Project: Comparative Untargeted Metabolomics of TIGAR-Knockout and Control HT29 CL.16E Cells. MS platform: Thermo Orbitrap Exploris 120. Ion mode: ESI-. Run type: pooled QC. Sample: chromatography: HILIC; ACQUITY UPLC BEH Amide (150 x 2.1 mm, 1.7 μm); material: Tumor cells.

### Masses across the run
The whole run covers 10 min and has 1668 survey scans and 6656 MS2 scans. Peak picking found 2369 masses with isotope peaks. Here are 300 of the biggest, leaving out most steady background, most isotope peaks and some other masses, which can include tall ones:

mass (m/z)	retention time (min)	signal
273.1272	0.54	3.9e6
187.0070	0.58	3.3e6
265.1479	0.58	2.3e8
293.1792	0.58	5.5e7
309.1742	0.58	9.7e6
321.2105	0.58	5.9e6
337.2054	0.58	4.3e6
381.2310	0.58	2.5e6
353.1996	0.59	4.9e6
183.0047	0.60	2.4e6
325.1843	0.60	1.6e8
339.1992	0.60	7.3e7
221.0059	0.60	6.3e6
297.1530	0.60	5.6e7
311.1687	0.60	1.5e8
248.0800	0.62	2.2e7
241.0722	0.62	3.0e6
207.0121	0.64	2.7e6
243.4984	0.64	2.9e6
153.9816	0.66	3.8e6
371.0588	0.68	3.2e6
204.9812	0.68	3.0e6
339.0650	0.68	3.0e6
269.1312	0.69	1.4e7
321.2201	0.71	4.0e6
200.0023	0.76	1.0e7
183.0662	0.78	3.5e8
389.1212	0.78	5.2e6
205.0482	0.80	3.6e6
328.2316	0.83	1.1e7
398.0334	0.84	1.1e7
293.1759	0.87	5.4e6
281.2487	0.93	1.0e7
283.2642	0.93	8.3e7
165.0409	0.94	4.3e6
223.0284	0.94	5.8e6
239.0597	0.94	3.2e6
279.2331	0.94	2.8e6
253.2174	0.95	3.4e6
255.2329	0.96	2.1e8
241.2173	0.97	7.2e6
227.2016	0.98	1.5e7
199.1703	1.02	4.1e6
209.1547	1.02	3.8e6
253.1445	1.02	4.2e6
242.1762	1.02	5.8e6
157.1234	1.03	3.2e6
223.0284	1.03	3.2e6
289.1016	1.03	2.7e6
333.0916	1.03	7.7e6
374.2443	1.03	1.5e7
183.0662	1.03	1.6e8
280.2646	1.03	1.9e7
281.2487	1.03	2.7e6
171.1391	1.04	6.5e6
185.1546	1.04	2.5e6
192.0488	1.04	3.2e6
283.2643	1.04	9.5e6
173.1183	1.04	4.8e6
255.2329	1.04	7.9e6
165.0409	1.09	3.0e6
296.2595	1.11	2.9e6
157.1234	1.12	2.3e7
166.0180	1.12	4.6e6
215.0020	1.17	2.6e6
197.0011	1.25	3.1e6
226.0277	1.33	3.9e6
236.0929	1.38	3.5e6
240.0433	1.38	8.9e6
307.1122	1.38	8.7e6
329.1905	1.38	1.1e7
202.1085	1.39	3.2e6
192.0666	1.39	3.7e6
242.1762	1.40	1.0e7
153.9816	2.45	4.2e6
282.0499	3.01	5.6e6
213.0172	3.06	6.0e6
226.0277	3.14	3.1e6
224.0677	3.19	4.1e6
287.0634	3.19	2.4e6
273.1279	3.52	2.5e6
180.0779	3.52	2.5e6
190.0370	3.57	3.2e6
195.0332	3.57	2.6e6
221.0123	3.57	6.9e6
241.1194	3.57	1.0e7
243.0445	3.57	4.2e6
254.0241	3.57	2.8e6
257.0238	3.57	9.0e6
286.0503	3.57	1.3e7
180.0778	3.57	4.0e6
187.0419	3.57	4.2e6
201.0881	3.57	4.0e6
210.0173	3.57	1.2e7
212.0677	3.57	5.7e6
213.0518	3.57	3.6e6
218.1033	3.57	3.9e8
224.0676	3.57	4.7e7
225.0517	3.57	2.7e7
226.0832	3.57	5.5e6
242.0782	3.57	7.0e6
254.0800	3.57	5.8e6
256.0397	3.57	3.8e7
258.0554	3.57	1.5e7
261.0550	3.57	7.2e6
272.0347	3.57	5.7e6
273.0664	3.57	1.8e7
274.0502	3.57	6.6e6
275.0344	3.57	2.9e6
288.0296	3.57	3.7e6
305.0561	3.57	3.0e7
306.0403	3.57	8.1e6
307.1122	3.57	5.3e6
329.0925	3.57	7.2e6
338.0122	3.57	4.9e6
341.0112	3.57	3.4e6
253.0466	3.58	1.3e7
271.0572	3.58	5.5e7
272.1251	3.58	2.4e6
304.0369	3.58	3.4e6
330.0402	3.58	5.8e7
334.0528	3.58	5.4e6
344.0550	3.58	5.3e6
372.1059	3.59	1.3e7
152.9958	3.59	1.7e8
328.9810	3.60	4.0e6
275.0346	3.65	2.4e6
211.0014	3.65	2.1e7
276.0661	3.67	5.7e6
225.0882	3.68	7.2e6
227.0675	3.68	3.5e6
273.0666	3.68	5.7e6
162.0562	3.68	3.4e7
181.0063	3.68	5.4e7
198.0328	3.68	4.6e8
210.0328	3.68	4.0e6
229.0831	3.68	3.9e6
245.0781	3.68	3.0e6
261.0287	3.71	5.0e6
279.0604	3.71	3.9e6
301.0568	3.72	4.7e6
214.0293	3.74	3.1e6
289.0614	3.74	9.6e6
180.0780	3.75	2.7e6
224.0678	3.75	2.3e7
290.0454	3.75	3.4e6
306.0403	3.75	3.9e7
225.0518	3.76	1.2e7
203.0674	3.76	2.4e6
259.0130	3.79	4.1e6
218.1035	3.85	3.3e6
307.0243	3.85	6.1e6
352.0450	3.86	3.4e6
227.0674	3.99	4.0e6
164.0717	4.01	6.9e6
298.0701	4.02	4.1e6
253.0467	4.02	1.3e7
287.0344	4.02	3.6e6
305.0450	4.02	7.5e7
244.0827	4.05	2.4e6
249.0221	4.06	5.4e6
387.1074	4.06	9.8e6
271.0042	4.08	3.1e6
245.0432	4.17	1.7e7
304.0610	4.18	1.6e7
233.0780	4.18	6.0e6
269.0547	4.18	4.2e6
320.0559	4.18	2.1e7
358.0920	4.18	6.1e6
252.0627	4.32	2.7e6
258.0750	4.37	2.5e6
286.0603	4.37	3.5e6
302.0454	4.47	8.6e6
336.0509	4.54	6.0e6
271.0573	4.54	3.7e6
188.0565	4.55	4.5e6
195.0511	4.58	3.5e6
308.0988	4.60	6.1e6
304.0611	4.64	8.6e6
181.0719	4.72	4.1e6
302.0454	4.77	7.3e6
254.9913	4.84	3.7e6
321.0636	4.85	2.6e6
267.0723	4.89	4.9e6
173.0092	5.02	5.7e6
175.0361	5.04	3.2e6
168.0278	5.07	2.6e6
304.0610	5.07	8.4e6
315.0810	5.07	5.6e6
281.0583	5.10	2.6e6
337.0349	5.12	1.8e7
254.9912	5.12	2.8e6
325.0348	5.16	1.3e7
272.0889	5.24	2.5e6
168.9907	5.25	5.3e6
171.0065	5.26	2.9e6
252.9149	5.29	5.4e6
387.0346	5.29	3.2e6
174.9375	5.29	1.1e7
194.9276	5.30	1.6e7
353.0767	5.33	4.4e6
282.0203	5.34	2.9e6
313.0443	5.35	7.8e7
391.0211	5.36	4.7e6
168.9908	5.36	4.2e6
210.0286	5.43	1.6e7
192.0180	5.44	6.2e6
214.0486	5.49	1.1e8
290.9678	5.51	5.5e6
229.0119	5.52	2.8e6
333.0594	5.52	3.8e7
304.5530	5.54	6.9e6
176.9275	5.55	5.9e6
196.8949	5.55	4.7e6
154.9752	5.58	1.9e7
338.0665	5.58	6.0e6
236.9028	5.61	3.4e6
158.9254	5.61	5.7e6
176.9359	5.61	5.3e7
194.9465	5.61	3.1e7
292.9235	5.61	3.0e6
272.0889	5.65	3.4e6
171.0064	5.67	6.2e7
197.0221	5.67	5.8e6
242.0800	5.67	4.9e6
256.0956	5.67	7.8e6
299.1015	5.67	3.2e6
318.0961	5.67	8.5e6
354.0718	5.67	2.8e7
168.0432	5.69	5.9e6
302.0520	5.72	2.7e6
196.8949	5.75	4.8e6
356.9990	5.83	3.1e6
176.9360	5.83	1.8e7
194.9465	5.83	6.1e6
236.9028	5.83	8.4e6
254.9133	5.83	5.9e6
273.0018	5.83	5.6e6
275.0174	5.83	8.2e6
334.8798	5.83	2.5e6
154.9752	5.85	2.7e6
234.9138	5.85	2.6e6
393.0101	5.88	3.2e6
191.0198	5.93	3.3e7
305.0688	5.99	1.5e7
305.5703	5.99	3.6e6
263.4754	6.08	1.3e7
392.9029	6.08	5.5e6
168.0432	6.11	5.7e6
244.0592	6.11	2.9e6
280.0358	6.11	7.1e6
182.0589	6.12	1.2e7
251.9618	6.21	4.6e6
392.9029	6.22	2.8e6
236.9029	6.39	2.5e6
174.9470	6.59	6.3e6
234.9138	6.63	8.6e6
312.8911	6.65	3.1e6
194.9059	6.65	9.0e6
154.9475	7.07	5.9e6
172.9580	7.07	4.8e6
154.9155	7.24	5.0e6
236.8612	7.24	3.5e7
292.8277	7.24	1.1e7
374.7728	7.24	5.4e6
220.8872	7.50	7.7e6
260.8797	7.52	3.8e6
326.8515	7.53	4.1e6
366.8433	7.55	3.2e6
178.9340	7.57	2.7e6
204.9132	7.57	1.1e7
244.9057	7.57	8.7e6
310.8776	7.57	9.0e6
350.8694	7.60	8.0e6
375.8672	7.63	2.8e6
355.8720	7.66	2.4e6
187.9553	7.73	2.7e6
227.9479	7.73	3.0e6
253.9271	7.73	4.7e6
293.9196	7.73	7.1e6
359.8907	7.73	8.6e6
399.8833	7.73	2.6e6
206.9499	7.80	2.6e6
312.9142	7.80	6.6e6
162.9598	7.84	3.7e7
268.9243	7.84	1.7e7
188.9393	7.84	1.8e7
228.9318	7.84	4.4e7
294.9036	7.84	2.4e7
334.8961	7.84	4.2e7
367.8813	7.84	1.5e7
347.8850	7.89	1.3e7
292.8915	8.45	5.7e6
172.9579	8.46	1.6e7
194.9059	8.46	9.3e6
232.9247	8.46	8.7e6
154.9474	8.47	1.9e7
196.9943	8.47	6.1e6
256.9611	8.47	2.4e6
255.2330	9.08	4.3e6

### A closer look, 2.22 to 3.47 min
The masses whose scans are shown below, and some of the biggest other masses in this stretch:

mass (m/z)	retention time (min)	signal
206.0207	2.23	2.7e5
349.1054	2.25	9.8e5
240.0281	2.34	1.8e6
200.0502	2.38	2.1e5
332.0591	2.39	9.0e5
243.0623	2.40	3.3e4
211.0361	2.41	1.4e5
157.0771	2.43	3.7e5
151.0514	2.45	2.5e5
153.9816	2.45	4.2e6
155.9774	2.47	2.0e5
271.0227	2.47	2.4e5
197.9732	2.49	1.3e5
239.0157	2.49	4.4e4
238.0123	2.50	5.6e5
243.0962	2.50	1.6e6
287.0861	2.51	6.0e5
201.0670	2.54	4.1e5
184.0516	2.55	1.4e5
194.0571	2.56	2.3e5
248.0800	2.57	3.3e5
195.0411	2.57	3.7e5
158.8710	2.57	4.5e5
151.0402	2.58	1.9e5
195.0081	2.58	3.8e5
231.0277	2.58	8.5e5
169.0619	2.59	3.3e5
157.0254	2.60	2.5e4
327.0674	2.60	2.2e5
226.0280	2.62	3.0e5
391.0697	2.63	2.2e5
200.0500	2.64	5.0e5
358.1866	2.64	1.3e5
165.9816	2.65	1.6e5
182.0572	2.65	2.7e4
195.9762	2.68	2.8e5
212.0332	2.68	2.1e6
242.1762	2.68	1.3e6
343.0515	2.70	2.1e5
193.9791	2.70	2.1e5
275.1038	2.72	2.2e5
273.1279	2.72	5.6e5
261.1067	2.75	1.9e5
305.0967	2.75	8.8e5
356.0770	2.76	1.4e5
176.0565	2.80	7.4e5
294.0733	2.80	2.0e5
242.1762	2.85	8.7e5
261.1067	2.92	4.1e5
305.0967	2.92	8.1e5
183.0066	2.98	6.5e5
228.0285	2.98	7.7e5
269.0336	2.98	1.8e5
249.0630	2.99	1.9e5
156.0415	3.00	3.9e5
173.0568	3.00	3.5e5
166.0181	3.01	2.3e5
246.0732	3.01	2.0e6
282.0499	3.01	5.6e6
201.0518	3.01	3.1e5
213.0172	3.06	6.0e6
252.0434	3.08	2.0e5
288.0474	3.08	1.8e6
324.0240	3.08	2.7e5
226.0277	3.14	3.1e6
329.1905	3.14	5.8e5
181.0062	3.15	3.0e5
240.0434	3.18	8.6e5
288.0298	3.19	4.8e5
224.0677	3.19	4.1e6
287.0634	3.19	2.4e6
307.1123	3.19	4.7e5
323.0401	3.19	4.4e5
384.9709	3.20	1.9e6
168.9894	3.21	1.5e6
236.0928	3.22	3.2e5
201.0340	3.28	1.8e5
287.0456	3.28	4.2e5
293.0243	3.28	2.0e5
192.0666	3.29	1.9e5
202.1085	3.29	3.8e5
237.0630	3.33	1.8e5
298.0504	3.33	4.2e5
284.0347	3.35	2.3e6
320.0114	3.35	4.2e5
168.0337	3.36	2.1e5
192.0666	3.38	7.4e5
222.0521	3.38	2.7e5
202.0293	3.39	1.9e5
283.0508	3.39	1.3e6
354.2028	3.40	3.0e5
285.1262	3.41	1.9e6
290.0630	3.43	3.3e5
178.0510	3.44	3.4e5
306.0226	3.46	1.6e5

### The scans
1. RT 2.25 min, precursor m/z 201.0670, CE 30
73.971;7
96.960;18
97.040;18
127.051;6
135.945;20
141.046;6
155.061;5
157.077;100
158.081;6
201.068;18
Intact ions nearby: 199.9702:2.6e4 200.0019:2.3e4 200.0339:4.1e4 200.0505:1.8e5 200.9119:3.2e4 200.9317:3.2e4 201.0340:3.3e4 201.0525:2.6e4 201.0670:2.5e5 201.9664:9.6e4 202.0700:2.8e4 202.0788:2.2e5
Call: The ion is C11H9N2O2-.
Peaks: m/z 97.040 C4H5N2O- loss of C7H4O; m/z 141.046 C9H5N2- loss of C2H4O2; m/z 155.061 C10H7N2- loss of CH2O2; m/z 157.077 C10H9N2- loss of CO2; m/z 201.068 C11H9N2O2- precursor

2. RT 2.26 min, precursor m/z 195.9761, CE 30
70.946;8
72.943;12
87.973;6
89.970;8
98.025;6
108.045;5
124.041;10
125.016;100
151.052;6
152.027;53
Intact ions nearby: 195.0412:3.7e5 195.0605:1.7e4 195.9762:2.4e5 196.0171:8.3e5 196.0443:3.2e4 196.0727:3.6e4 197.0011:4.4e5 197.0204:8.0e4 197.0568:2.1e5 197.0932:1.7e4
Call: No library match. No confident formula. The spectrum may be mixed.

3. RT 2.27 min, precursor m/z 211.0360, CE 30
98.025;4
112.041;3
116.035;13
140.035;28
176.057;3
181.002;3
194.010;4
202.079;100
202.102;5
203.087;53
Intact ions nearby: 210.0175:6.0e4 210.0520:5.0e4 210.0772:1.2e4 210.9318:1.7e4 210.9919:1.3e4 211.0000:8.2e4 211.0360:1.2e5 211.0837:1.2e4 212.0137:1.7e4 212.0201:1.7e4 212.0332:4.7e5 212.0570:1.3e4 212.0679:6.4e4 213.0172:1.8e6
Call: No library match. No confident formula. By mass alone: 140.035 C6H6NO3-, 116.035 C4H6NO3-. The spectrum may be mixed.

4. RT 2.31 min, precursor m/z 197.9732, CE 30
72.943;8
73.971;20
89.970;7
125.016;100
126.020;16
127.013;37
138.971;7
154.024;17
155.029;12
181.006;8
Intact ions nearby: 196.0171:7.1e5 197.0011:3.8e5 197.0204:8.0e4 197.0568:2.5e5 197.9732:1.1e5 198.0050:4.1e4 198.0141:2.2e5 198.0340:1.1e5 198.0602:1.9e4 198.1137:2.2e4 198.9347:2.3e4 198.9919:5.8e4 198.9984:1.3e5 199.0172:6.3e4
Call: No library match. No confident formula. The spectrum may be mixed.

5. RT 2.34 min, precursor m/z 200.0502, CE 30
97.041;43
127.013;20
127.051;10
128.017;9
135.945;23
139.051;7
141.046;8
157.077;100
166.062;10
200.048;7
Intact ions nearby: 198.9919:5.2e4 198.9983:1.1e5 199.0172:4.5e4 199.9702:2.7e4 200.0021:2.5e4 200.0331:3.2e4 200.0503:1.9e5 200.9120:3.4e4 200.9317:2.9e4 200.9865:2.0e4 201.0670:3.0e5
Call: Best ion formula, uncertain: C7H10N3O2S-. Some main peaks are unassigned, so the spectrum may be mixed.

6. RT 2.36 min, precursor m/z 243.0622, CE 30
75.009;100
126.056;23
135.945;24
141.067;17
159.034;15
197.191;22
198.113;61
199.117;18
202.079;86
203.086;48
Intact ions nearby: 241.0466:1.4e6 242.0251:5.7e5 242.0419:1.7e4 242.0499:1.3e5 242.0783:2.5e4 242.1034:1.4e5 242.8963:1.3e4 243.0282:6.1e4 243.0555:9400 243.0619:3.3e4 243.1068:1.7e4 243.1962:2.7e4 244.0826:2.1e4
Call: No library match. No confident formula. By mass alone: 141.067 C6H9N2O2-, 126.056 C6H8NO2-, 75.009 C2H3O3-. The spectrum may be mixed.

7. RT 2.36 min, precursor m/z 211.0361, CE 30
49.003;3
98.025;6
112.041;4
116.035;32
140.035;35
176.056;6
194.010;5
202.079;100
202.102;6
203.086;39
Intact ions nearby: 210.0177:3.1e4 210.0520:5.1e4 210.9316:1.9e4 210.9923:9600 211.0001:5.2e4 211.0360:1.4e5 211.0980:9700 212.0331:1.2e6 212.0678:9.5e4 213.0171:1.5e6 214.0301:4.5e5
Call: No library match. No confident formula. By mass alone: 140.035 C6H6NO3-, 116.035 C4H6NO3-, 98.025 C4H4NO2-.

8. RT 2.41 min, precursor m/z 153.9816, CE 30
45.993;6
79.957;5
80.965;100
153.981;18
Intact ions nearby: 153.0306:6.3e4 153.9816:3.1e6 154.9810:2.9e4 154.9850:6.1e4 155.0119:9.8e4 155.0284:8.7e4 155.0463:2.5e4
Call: Tentatively 2-nitroethanesulfonic acid, O=[N+]([O-])CCS(=O)(=O)O or a related isomer (C2H5NO5S, [M-H]-). Class: Organic sulfonic acids and derivatives.
Ranked candidates for C2H5NO5S [M-H]-: 2-nitroethanesulfonic acid, O=[N+]([O-])CCS(=O)(=O)O: 0.47; none of these: 0.53
Peaks: m/z 80.965 HO3S- loss of C2H3NO2; m/z 153.981 C2H4NO5S- precursor

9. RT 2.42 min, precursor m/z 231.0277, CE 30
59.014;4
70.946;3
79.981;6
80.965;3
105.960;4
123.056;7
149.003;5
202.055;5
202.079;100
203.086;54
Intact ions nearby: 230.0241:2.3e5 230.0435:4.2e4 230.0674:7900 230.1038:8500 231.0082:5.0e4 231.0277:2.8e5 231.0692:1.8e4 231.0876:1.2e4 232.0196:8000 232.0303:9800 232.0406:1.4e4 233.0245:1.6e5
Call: Best ion formula, uncertain: C7H8N3O4S-. What was isolated is the M+1 isotope of that ion.

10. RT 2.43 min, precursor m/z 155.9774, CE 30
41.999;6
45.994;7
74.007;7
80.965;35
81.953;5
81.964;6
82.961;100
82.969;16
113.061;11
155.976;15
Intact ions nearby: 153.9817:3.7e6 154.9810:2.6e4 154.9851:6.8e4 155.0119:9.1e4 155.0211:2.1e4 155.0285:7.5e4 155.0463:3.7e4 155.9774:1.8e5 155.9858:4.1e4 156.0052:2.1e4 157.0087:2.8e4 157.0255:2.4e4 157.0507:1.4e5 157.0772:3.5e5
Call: Reads as inorganic or metal-containing ion. The spectrum may be mixed.

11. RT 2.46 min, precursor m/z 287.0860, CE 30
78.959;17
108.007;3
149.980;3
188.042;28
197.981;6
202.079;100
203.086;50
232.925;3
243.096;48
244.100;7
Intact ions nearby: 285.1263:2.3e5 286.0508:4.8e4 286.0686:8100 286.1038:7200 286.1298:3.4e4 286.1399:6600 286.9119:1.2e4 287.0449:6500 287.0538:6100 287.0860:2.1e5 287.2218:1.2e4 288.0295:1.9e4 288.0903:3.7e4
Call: The ion is C15H15N2O2S-. A better scan would help confirm this. Some main peaks are unassigned, so the spectrum may be mixed.

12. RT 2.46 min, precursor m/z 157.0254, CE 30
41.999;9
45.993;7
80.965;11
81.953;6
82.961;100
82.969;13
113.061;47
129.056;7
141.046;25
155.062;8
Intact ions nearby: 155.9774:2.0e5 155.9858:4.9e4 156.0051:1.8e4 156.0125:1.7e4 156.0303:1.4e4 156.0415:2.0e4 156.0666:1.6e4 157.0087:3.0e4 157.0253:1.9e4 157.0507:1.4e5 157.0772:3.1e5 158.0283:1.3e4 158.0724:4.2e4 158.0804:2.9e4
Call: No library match. No confident formula. The spectrum may be mixed.

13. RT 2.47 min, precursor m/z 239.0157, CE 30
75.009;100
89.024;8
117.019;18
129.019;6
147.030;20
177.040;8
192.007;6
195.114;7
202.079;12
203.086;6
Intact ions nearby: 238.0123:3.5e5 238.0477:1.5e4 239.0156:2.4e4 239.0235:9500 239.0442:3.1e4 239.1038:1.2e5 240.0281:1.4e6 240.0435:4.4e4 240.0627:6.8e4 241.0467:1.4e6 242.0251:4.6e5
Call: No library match. No confident formula. By mass alone: 147.030 C5H7O5-, 129.019 C5H5O4-, 117.019 C4H5O4-, 89.024 C3H5O3-, 75.009 C2H3O3-. The spectrum may be mixed.

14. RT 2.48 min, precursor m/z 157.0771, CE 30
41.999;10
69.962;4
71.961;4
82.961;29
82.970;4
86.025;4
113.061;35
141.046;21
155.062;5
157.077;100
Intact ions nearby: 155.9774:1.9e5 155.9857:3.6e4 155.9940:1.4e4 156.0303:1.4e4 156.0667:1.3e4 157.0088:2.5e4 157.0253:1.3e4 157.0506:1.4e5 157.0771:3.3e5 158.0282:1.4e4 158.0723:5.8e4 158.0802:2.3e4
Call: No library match. No confident formula. By mass alone: 141.046 C9H5N2-.

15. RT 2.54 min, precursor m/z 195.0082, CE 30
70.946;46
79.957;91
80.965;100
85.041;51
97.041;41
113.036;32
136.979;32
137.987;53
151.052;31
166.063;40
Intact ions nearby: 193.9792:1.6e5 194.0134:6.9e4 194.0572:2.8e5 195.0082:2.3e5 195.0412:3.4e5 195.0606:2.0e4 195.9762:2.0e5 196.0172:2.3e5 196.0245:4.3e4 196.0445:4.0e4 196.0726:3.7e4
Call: Best ion formula, uncertain: C4H7N2O5S-. The spectrum may be mixed.
Peaks: m/z 80.965 HO3S- loss of C4H6N2O2; m/z 85.041 C3H5N2O- loss of CH2O4S; m/z 97.041 C4H5N2O- loss of H2O4S; m/z 113.036 C4H5N2O2- loss of H2O3S; m/z 137.987 C2H4NO4S- loss of C2H3NO

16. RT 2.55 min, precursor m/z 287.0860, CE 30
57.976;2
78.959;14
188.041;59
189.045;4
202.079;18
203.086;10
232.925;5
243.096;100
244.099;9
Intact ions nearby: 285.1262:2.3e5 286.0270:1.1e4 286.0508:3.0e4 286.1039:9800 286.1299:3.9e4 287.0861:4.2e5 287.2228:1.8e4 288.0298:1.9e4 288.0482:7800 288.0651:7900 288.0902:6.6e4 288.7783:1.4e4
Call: C15H15N2O2S-; most likely C15H16N2O2S as [M-H]-. No structure assigned.
Peaks: m/z 188.041 C10H8N2S-•; m/z 243.096 C14H15N2S- loss of CO2

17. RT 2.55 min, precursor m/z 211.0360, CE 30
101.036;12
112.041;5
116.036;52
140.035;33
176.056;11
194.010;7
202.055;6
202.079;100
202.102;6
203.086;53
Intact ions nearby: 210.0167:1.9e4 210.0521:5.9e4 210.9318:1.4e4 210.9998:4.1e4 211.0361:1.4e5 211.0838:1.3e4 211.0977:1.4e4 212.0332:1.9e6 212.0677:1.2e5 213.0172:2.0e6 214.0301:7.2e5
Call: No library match. No confident formula. By mass alone: 140.035 C6H6NO3-, 116.036 C4H6NO3-, 101.036 C3H5N2O2-.

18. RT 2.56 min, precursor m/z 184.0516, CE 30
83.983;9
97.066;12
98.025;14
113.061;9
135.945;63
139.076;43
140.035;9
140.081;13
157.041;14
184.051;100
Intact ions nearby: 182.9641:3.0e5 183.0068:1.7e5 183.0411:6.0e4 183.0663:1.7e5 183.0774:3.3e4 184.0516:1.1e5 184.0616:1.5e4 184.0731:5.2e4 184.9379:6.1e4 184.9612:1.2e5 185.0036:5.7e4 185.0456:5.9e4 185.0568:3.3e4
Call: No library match. No confident formula. The spectrum may be mixed.

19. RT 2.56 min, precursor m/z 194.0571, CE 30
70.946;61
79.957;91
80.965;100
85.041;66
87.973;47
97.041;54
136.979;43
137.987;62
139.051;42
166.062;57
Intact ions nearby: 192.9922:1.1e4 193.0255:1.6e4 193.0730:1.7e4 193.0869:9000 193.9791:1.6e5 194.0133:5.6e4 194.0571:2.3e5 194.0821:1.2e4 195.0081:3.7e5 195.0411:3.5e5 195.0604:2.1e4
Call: The ion is C8H8N3O3-. A better scan would help confirm this. Some main peaks are unassigned, so the spectrum may be mixed. The spectrum may be mixed.

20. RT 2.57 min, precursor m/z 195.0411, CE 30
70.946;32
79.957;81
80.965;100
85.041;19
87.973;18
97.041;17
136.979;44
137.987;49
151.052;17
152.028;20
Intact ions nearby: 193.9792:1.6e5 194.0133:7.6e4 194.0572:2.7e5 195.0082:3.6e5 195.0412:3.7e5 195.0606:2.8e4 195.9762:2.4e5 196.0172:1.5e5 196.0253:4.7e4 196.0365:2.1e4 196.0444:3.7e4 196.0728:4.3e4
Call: The ion is C8H7N2O4-. This ion alone may not settle the call. Some main peaks are unassigned, so the spectrum may be mixed. The spectrum may be mixed.

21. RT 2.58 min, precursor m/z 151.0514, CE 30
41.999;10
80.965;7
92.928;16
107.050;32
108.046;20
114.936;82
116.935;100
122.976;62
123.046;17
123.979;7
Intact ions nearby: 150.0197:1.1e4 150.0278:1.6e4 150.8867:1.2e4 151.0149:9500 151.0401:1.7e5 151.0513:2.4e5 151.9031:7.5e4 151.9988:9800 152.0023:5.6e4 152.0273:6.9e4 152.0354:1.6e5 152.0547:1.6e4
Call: C7H7N2O2-; most likely C7H8N2O2 as [M-H]-. No structure assigned. Some main peaks are unassigned, so the spectrum may be mixed.

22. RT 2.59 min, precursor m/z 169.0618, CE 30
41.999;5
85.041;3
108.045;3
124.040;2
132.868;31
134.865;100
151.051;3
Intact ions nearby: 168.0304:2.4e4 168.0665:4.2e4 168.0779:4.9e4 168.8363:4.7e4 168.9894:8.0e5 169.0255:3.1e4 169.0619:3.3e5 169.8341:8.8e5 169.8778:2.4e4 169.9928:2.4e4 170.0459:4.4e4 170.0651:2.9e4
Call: Best ion formula, uncertain: C7H9N2O3-. Some main peaks are unassigned, so the spectrum may be mixed. The spectrum may be mixed.

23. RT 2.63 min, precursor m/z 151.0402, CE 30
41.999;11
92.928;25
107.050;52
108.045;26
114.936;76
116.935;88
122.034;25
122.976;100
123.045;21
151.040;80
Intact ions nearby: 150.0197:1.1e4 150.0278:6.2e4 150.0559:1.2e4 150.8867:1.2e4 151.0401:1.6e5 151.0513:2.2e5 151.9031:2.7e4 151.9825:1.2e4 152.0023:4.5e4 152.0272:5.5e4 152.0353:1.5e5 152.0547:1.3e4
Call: C8H7O3-; most likely C8H8O3 as [M-H]-. No structure assigned. Some main peaks are unassigned, so the spectrum may be mixed. The spectrum may be mixed.

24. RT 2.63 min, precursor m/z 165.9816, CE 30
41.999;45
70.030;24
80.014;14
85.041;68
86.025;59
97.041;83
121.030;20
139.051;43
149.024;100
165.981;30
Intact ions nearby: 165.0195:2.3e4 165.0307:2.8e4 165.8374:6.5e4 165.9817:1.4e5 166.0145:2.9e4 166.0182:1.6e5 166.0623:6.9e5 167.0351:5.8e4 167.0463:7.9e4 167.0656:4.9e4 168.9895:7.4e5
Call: The ion is C3H4NO5S-. This ion alone may not settle the call. The spectrum may be mixed.

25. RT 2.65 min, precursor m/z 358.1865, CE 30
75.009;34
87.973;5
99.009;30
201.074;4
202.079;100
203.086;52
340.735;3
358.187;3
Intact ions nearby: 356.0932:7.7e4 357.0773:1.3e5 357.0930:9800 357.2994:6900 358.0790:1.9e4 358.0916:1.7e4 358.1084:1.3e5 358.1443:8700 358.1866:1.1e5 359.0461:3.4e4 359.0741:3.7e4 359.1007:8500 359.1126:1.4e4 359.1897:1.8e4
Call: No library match. Formula candidates: C17H28NO7- 0.22. By mass alone: 99.009 C4H3O3-, 75.009 C2H3O3-. The spectrum may be mixed.

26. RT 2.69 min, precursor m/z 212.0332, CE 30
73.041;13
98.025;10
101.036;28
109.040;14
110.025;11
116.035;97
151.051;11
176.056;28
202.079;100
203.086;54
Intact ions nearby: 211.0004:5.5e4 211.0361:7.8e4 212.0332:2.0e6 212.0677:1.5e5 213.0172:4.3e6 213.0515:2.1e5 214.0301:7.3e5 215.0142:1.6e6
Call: Best ion formula, uncertain: C6H11ClNO5-. Some main peaks are unassigned, so the spectrum may be mixed.

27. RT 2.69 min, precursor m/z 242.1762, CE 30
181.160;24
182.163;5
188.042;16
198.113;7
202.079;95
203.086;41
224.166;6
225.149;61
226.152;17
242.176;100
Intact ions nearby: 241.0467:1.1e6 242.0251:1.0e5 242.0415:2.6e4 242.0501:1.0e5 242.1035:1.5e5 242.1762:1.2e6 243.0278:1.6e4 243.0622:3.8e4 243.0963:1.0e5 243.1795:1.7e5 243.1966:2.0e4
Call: C13H24NO3-; most likely C13H25NO3 as [M-H]-. No structure assigned.

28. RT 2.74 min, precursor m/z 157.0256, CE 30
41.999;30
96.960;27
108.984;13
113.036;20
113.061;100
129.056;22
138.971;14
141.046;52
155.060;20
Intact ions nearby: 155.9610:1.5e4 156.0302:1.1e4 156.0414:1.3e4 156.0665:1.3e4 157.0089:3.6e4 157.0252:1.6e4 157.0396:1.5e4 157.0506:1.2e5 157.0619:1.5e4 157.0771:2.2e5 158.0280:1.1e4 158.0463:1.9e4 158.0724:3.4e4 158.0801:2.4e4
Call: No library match. No confident formula. By mass alone: 113.036 C4H5N2O2-. The spectrum may be mixed.

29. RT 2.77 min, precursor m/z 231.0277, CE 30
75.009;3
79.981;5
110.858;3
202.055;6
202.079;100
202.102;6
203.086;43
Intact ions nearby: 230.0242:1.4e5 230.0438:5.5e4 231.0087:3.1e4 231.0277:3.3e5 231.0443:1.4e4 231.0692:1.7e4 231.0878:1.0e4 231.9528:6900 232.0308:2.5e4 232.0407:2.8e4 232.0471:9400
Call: Best ion formula, uncertain: C7H8N3O4S-. What was isolated is the M+1 isotope of that ion.

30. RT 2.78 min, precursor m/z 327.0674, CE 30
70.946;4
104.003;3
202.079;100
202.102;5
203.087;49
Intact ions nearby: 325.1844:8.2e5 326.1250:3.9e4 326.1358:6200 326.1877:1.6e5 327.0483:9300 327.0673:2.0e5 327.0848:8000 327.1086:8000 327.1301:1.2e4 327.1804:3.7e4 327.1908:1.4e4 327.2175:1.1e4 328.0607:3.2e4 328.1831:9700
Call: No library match. Formula candidates: C18H12FO5- 0.84. The first would be C18H13FO5 as [M-H]-.

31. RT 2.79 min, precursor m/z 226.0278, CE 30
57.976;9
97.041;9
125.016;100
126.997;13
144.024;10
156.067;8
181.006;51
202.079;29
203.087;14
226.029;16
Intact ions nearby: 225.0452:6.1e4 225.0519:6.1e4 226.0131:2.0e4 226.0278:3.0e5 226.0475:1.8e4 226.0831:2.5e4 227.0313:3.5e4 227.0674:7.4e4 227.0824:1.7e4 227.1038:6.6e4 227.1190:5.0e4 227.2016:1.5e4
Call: C10H9ClNO3-; most likely C10H10ClNO3 as [M-H]-. No structure assigned.
Peaks: m/z 125.016 C7H6Cl- loss of C3H3NO3; m/z 181.006 C9H6ClO2- loss of CH3NO; m/z 226.029 C10H9ClNO3- precursor

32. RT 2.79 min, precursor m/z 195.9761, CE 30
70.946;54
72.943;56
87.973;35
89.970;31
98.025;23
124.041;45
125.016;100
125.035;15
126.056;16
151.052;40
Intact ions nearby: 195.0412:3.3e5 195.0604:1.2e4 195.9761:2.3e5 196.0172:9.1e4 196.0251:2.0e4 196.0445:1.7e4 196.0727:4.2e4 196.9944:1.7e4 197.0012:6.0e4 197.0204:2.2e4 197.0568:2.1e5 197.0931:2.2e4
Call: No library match. No confident formula.

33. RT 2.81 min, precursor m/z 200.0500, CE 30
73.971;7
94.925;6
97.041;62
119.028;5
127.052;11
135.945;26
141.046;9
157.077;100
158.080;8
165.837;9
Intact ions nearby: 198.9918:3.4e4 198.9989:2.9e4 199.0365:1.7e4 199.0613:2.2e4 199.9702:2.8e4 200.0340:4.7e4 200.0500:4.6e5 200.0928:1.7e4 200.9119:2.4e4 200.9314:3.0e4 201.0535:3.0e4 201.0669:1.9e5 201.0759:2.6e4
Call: Best ion formula, uncertain: C7H10N3O2S-. Some main peaks are unassigned, so the spectrum may be mixed.

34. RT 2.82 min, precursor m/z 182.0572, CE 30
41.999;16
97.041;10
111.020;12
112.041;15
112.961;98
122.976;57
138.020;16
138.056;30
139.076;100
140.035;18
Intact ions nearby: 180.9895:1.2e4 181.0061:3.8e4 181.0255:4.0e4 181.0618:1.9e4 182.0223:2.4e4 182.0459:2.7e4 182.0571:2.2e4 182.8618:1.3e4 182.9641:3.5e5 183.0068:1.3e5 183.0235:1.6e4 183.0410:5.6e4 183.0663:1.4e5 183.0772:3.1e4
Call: Best ion formula, uncertain: C7H8N3O3-. This ion alone may not settle the call. Some main peaks are unassigned, so the spectrum may be mixed. The spectrum may be mixed.

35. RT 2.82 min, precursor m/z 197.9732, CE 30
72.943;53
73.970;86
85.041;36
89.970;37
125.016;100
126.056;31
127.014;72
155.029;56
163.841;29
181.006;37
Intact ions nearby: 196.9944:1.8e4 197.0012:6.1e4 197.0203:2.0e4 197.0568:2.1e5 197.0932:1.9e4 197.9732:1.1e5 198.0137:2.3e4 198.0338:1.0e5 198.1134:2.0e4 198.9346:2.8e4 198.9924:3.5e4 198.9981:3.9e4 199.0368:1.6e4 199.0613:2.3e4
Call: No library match. No confident formula. The spectrum may be mixed.

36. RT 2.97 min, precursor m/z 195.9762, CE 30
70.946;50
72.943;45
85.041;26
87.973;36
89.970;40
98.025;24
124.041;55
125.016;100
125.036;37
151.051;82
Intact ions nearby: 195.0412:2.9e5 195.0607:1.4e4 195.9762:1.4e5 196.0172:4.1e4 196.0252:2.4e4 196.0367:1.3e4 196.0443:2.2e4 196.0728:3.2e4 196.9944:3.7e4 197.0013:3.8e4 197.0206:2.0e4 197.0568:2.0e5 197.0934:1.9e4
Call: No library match. No confident formula. The spectrum may be mixed.

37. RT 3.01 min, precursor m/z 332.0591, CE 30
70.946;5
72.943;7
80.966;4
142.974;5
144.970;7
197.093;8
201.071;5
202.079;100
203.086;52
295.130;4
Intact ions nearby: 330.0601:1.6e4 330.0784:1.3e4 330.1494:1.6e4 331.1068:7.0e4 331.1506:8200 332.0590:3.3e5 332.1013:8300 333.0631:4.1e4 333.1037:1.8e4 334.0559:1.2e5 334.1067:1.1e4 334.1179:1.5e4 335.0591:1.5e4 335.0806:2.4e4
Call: Likely copper adduct ion: CuC16H17N2O2-.

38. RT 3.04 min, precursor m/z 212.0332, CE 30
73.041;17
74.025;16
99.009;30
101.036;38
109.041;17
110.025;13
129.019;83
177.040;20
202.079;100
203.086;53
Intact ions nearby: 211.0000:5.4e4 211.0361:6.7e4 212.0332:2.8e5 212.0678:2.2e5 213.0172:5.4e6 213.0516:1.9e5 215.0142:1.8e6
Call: Best ion formula, uncertain: C6H11ClNO5-. A better scan would help confirm this. Some main peaks are unassigned, so the spectrum may be mixed. The spectrum may be mixed.

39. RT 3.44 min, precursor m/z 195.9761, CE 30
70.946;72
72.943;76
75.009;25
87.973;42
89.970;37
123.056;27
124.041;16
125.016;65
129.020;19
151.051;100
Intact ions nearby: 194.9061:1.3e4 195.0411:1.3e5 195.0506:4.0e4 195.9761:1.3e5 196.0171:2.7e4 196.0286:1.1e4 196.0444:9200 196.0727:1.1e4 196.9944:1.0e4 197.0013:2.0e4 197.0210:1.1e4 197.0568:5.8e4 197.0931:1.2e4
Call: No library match. No confident formula.

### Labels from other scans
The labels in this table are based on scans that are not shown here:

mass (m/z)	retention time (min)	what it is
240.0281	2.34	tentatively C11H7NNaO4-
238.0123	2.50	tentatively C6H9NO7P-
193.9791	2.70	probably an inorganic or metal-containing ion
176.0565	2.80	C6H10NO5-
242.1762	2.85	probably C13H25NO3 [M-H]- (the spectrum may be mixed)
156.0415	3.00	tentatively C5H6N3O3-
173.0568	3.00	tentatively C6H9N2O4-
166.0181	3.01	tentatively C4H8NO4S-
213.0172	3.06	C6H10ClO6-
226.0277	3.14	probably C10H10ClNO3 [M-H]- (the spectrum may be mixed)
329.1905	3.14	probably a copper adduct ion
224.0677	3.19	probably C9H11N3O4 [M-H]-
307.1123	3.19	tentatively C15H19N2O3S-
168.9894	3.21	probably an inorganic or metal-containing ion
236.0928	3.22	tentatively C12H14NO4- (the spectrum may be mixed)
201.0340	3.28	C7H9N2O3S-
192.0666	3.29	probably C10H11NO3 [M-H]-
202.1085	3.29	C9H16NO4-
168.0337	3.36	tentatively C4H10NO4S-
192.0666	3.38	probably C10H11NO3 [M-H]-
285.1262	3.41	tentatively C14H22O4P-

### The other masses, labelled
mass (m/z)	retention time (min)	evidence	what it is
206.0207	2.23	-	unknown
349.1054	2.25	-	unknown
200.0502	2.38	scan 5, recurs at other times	tentatively C7H10N3O2S- (the spectrum may be mixed) (perhaps background, or a peak's tail)
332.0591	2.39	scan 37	probably a copper adduct ion
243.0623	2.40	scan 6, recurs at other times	unknown (perhaps background, or a peak's tail)
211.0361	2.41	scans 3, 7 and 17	unknown
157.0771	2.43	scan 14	unknown
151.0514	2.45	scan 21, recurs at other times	probably C7H8N2O2 [M-H]- (the spectrum may be mixed) (perhaps background, or a peak's tail)
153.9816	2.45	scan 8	tentatively 2-nitroethanesulfonic acid or an isomer, C2H5NO5S [M-H]-
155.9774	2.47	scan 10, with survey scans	probably an isotope peak of 153.9816
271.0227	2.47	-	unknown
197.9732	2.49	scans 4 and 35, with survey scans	probably an isotope peak of 195.9762
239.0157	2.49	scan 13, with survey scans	probably an isotope peak of 238.0123
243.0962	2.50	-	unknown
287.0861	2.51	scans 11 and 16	probably C15H16N2O2S [M-H]-
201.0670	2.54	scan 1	C11H9N2O2-
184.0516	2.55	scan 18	unknown
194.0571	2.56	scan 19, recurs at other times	probably C8H8N3O3- (the spectrum may be mixed) (perhaps background, or a peak's tail)
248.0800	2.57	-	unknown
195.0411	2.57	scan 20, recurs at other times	probably C8H7N2O4- (the spectrum may be mixed) (perhaps background, or a peak's tail)
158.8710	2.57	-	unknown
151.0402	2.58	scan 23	probably C8H8O3 [M-H]- (the spectrum may be mixed)
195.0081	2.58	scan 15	tentatively C4H7N2O5S- (the spectrum may be mixed)
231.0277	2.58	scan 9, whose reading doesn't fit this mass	unknown
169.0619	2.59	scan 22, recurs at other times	tentatively C7H9N2O3- (the spectrum may be mixed) (perhaps background, or a peak's tail)
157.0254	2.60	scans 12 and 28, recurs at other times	unknown (perhaps background, or a peak's tail)
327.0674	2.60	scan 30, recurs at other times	unknown (perhaps background, or a peak's tail)
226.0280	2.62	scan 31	probably C10H10ClNO3 [M-H]-
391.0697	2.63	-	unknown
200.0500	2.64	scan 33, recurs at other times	tentatively C7H10N3O2S- (the spectrum may be mixed) (perhaps background, or a peak's tail)
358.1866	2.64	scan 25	unknown
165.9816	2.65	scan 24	probably C3H4NO5S- (the spectrum may be mixed)
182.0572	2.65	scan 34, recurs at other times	tentatively C7H8N3O3- (the spectrum may be mixed) (perhaps background, or a peak's tail)
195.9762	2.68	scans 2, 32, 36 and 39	unknown
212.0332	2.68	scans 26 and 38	tentatively C6H11ClNO5- (the spectrum may be mixed)
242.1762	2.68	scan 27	probably C13H25NO3 [M-H]-
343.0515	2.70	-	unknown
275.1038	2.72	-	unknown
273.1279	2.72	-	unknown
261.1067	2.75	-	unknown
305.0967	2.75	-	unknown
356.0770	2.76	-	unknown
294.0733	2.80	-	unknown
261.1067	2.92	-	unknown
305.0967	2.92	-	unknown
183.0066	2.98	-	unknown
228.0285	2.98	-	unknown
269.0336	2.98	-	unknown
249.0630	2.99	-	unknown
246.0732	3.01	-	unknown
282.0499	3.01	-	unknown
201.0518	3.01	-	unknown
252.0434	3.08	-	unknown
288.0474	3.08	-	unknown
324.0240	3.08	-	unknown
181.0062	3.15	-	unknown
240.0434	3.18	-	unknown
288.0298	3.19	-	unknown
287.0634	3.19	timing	probably [M+NO3]- of the molecule that gives 224.0677 (C9H11N3O4)
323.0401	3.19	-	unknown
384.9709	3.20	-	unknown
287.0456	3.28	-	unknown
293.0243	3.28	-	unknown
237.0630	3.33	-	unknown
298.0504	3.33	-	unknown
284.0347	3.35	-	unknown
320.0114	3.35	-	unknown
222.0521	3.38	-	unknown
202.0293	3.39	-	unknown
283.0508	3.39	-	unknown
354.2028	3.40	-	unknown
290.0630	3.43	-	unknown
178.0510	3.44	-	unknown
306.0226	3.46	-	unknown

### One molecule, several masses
- At 3.19 min, 2 masses probably come from one molecule, C9H11N3O4: 224.0677 [M-H]- and 287.0634 [M+NO3]-.